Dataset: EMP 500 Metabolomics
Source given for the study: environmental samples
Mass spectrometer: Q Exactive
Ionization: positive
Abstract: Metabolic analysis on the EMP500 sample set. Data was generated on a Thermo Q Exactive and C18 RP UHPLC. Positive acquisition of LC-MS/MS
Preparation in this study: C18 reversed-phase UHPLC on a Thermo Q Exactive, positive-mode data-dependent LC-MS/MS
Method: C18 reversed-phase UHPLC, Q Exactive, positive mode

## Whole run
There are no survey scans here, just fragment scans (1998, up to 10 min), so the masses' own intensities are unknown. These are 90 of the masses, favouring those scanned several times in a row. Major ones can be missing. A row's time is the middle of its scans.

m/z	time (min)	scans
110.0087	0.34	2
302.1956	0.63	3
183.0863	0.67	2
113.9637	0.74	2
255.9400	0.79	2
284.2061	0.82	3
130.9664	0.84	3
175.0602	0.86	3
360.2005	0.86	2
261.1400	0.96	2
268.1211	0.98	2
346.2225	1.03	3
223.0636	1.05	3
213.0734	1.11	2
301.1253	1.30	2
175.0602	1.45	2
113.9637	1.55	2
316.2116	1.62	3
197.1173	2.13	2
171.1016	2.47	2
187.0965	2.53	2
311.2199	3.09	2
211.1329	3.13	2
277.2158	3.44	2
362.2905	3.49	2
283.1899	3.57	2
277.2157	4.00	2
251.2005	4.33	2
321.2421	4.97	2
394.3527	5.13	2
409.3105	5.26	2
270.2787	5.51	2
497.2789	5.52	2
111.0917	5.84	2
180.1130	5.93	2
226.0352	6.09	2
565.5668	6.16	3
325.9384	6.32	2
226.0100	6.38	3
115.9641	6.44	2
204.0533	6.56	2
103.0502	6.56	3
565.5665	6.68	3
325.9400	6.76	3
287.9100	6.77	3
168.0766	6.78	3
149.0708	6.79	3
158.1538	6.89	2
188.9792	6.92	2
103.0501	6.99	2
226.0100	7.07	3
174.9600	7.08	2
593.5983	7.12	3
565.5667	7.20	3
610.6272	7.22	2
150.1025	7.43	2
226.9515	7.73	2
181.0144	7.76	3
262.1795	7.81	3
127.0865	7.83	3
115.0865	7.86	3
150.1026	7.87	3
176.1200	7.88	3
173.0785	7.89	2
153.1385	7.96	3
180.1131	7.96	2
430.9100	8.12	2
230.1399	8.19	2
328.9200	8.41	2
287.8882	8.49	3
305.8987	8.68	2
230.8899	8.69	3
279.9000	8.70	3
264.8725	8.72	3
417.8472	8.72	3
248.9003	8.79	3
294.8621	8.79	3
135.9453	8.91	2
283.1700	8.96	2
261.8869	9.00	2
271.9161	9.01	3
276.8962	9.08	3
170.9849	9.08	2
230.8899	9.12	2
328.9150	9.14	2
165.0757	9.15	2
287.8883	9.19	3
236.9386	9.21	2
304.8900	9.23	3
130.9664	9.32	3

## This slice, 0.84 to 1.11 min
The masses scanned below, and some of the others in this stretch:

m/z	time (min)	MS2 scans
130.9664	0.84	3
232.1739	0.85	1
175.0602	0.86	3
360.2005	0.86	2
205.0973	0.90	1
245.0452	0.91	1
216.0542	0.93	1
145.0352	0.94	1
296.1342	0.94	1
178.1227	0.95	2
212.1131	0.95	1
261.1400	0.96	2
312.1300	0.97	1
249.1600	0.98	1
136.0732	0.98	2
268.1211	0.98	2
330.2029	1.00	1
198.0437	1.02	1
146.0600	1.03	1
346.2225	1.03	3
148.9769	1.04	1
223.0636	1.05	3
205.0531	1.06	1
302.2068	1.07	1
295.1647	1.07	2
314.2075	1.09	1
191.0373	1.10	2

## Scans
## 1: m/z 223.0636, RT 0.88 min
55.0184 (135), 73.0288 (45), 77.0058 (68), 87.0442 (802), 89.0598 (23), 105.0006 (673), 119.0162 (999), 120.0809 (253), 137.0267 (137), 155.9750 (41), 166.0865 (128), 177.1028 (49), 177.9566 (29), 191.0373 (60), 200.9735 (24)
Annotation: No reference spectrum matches. Formula: undetermined. Low-mass fragments fit 120.0809 C8H10N+, 87.0442 C4H7O2+, 55.0184 C3H3O+.

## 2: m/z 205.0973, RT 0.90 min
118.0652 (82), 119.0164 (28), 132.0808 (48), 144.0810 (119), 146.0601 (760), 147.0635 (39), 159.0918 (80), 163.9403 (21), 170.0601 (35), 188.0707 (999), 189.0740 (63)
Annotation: Neutral formula C11H12N2O2 ([M+H]+); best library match Tryptophan, SMILES NC(Cc1c[nH]c2ccccc12)C(=O)O. Alternative with the same formula: O=C(O)CNCc1c[nH]c2ccccc12. Class: Indoles and derivatives.
Peak formulas, by exact mass:
  118.0652: C8H8N+
  132.0808: C9H10N+
  144.0810: C10H10N+
  146.0601: C9H8NO+
  159.0918: C10H11N2+
  170.0601: C11H8NO+
  188.0707: C11H10NO2+

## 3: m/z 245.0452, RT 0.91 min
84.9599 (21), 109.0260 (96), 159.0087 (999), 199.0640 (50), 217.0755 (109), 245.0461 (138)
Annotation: Likely formula C8H14O5S ([M+Na]+, ion C8H14NaO5S+).
Peak formulas, by exact mass:
  109.0260: C4H6NaO2+
  159.0087: C4H8NaO3S+
  245.0461: C8H14NaO5S+ precursor

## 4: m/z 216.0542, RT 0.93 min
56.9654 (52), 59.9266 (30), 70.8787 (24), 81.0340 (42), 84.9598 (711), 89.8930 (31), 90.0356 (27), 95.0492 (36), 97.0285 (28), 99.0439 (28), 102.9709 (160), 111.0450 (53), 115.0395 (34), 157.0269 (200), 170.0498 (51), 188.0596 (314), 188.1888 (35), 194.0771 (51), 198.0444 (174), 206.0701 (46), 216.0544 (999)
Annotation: Probably not a sample metabolite as such: calcium adduct ion, CaC8H13N2ONa+.

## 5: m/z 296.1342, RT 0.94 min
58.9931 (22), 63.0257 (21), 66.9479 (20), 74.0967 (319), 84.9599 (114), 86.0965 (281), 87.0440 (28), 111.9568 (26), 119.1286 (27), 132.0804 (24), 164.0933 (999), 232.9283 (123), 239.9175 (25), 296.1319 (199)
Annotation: Likely formula C12H17N5O4 ([M+H]+, ion C12H18N5O4+).
Ranked candidates for C12H17N5O4 [M+H]+:
  22% N6,N6-Dimethyladenosine, CN(C)c1ncnc2c1ncn2C1OC(CO)C(O)C1O
  6% n6-ethyladenosine, CCNc1ncnc2c1ncn2C1OC(CO)C(O)C1O
  72% other
Peak formulas, by exact mass:
  74.0967: C4H12N+
  86.0965: C5H12N+
  164.0933: C7H10N5+

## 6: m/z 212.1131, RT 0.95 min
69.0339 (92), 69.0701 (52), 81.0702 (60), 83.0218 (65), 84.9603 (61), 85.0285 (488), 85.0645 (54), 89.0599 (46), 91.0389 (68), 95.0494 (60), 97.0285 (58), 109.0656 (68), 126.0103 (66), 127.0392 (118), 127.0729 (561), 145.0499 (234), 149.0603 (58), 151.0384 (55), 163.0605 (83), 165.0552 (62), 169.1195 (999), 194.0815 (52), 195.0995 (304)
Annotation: The ion is C7H18NO6+. A better scan would help confirm this. Much of the strong signal is not assigned to this ion.

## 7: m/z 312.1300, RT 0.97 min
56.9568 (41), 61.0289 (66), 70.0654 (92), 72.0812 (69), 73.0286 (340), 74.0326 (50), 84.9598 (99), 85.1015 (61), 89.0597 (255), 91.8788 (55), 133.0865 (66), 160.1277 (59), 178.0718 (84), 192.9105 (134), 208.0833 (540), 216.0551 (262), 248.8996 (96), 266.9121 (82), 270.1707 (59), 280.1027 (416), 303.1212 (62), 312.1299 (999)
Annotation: Likely formula C12H17N5O5 ([M+H]+, ion C12H18N5O5+). Likely class: Purine nucleosides. A better scan would help confirm this.
Ranked candidates for C12H17N5O5 [M+H]+:
  39% COCNc1ncnc2c1ncn2C1OC(CO)C(O)C1O
  61% other
Peak formulas, by exact mass:
  61.0289: C2H5O2+
  70.0654: C4H8N+
  72.0812: C4H10N+
  73.0286: C3H5O2+
  85.1015: C6H13+
  89.0597: C4H9O2+
  133.0865: C6H13O3+
  208.0833: C8H10N5O2+
  280.1027: C11H14N5O4+
  312.1299: C12H18N5O5+ precursor

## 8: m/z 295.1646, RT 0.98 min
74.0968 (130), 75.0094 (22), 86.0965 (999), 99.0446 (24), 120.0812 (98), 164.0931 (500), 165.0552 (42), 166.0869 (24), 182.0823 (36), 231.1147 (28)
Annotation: [M+H]+ of C15H22N2O4; a weak lead is H-Leu-Tyr-OH, CC(C)CC(N)C(=O)NC(Cc1ccc(O)cc1)C(=O)O or something close to it. Likely class: Carboxylic acids and derivatives.
Ranked candidates for C15H22N2O4 [M+H]+:
  14% H-Leu-Tyr-OH, CC(C)CC(N)C(=O)NC(Cc1ccc(O)cc1)C(=O)O
  8% Ile-Tyr, CCC(C)C(N)C(=O)NC(Cc1ccc(O)cc1)C(=O)O
  4% 2-(6-aminohexanoylamino)-3-(4-hydroxyphenyl)propanoic acid, NCCCCCC(=O)NC(Cc1ccc(O)cc1)C(=O)O
  74% other
Peak formulas, by exact mass:
  74.0968: C4H12N+
  86.0965: C5H12N+
  120.0812: C8H10N+
  165.0552: C9H9O3+

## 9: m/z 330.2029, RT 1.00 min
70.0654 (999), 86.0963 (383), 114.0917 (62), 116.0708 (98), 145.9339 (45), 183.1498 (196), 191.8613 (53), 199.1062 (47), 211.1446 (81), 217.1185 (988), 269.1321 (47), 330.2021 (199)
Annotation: [M+H]+ of C15H27N3O5; a weak lead is Ile-Pro-Thr, CCC(C)C(N)C(=O)N1CCCC1C(=O)NC(C(=O)O)C(C)O or something close to it. Likely class: Carboxylic acids and derivatives.
Peak formulas, by exact mass:
  70.0654: C4H8N+
  86.0963: C5H12N+
  114.0917: C6H12NO+
  116.0708: C5H10NO2+
  183.1498: C10H19N2O+
  211.1446: C11H19N2O2+
  217.1185: C9H17N2O4+
  330.2021: C15H28N3O5+ precursor

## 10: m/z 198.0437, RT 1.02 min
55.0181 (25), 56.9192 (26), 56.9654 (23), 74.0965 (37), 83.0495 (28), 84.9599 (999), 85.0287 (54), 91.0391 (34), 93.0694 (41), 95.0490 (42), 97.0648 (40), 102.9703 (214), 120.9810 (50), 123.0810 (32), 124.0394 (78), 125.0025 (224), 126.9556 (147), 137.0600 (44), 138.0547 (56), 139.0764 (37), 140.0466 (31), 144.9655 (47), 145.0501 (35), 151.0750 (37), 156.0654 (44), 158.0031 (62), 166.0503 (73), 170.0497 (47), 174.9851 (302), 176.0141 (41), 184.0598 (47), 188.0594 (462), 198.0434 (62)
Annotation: Probably not a sample metabolite as such: calcium adduct ion, CaC7H12NO3+.

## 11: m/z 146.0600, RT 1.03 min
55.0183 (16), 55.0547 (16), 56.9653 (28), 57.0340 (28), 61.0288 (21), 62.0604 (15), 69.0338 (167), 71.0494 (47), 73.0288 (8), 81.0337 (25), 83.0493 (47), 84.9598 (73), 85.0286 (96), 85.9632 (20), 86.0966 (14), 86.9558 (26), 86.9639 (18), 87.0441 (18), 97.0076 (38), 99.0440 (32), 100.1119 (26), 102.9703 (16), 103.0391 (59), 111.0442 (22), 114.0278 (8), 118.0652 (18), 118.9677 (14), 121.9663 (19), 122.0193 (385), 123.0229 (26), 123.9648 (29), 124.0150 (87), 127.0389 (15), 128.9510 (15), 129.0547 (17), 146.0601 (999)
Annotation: The ion is C9H8NO+. A better scan would help confirm this.

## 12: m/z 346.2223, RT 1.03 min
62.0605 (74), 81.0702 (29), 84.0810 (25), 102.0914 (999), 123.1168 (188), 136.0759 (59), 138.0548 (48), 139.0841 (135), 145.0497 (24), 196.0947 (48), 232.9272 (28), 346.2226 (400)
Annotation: Likely formula C17H31NO6 ([M+H]+, ion C17H32NO6+).
Ranked candidates for C17H31NO6 [M+H]+:
  16% CC1(C)CC(OC(=O)CCC(=O)OCCO)CC(C)(C)N1CCO (in silico)
  5% CC1(C)CC(OCCOC(=O)CCC(=O)O)CC(C)(C)N1CCO (in silico)
  79% other
Peak formulas, by exact mass:
  62.0605: C2H8NO+
  102.0914: C5H12NO+
  123.1168: C9H15+
  136.0759: C8H10NO+
  138.0548: C7H8NO2+
  346.2226: C17H32NO6+ precursor

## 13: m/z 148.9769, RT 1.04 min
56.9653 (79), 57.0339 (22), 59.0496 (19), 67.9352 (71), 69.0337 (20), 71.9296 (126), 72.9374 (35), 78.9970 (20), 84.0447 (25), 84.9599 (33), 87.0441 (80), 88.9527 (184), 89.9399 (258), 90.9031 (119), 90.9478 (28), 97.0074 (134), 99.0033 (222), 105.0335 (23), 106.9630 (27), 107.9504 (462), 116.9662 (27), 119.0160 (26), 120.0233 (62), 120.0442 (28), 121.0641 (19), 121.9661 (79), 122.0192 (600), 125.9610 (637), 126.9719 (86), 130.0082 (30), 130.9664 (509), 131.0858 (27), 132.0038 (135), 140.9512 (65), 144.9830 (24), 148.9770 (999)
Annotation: Reads as inorganic or metal-containing ion.

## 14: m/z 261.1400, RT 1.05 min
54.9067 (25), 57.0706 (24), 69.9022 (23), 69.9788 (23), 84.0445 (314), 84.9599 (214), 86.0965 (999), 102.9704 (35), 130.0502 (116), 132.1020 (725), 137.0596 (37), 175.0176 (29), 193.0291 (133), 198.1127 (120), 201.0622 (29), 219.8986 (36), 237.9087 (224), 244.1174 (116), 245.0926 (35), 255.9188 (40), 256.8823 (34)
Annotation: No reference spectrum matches. Formula: undetermined. Low-mass fragments fit 86.0965 C5H12N+, 84.0445 C4H6NO+.

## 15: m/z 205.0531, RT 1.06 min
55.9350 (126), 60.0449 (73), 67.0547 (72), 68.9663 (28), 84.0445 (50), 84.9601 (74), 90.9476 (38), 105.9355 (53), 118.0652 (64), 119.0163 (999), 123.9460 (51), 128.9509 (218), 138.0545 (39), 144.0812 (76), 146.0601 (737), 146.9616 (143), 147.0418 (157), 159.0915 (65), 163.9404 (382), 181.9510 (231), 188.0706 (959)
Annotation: Best ion formula, uncertain: C8H13O4S+. Another ion of the same compound would help confirm this. Much of the strong signal is not assigned to this ion.

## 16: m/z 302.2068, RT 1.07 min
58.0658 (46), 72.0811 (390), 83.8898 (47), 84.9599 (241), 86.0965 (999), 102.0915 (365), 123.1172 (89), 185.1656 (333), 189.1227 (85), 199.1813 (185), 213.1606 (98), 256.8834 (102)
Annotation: Likely formula C14H27N3O4 ([M+H]+, ion C14H28N3O4+).
Peak formulas, by exact mass:
  58.0658: C3H8N+
  72.0811: C4H10N+
  86.0965: C5H12N+
  102.0915: C5H12NO+
  123.1172: C9H15+
  185.1656: C10H21N2O+
  189.1227: C8H17N2O3+
  199.1813: C11H23N2O+
  213.1606: C11H21N2O2+

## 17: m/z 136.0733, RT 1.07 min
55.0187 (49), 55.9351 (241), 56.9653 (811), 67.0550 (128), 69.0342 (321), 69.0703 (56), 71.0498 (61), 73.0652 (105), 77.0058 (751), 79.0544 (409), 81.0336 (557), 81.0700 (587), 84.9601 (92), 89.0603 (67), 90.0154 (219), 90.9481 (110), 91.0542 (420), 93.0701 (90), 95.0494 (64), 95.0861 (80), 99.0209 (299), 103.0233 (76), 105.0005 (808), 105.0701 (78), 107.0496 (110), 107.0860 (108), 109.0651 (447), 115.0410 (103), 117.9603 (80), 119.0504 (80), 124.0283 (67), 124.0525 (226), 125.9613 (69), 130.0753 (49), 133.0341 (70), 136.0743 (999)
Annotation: The ion is C6H11NNaO+. Another ion of the same compound would help confirm this.

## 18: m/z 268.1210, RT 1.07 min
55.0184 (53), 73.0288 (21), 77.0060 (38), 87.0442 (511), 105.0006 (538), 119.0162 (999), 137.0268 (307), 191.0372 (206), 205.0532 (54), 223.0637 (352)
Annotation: Likely formula C10H18O5S ([M+NH4]+, ion C10H22NO5S+).
Peak formulas, by exact mass:
  55.0184: C3H3O+
  87.0442: C4H7O2+
  105.0006: C3H5O2S+
  119.0162: C4H7O2S+
  137.0268: C4H9O3S+
  191.0372: C7H11O4S+
  205.0532: C8H13O4S+
  223.0637: C8H15O5S+

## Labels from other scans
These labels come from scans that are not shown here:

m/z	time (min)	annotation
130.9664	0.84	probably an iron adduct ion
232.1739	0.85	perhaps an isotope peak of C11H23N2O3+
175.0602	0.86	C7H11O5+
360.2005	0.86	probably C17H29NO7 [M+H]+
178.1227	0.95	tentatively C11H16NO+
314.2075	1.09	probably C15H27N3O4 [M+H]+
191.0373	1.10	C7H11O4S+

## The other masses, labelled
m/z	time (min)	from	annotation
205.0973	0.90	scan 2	putatively Tryptophan or an isomer, C11H12N2O2 [M+H]+
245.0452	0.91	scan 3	probably C8H14O5S [M+Na]+
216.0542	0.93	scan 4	probably a calcium adduct ion
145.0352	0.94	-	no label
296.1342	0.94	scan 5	probably C12H17N5O4 [M+H]+
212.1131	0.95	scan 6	probably C7H18NO6+ (the spectrum may be mixed)
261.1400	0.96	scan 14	no label
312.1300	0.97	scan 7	probably C12H17N5O5 [M+H]+
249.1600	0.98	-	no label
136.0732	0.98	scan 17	probably C6H11NNaO+
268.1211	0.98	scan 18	probably C10H18O5S [M+NH4]+
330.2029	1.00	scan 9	tentatively Ile-Pro-Thr or an isomer, C15H27N3O5 [M+H]+
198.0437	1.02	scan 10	probably a calcium adduct ion
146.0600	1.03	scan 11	probably C9H8NO+
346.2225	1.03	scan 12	probably C17H31NO6 [M+H]+
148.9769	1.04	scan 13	probably an inorganic or metal-containing ion
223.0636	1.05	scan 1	no label
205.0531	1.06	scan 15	tentatively C8H13O4S+ (the spectrum may be mixed)
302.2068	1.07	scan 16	probably C14H27N3O4 [M+H]+
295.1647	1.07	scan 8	tentatively H-Leu-Tyr-OH or an isomer, C15H22N2O4 [M+H]+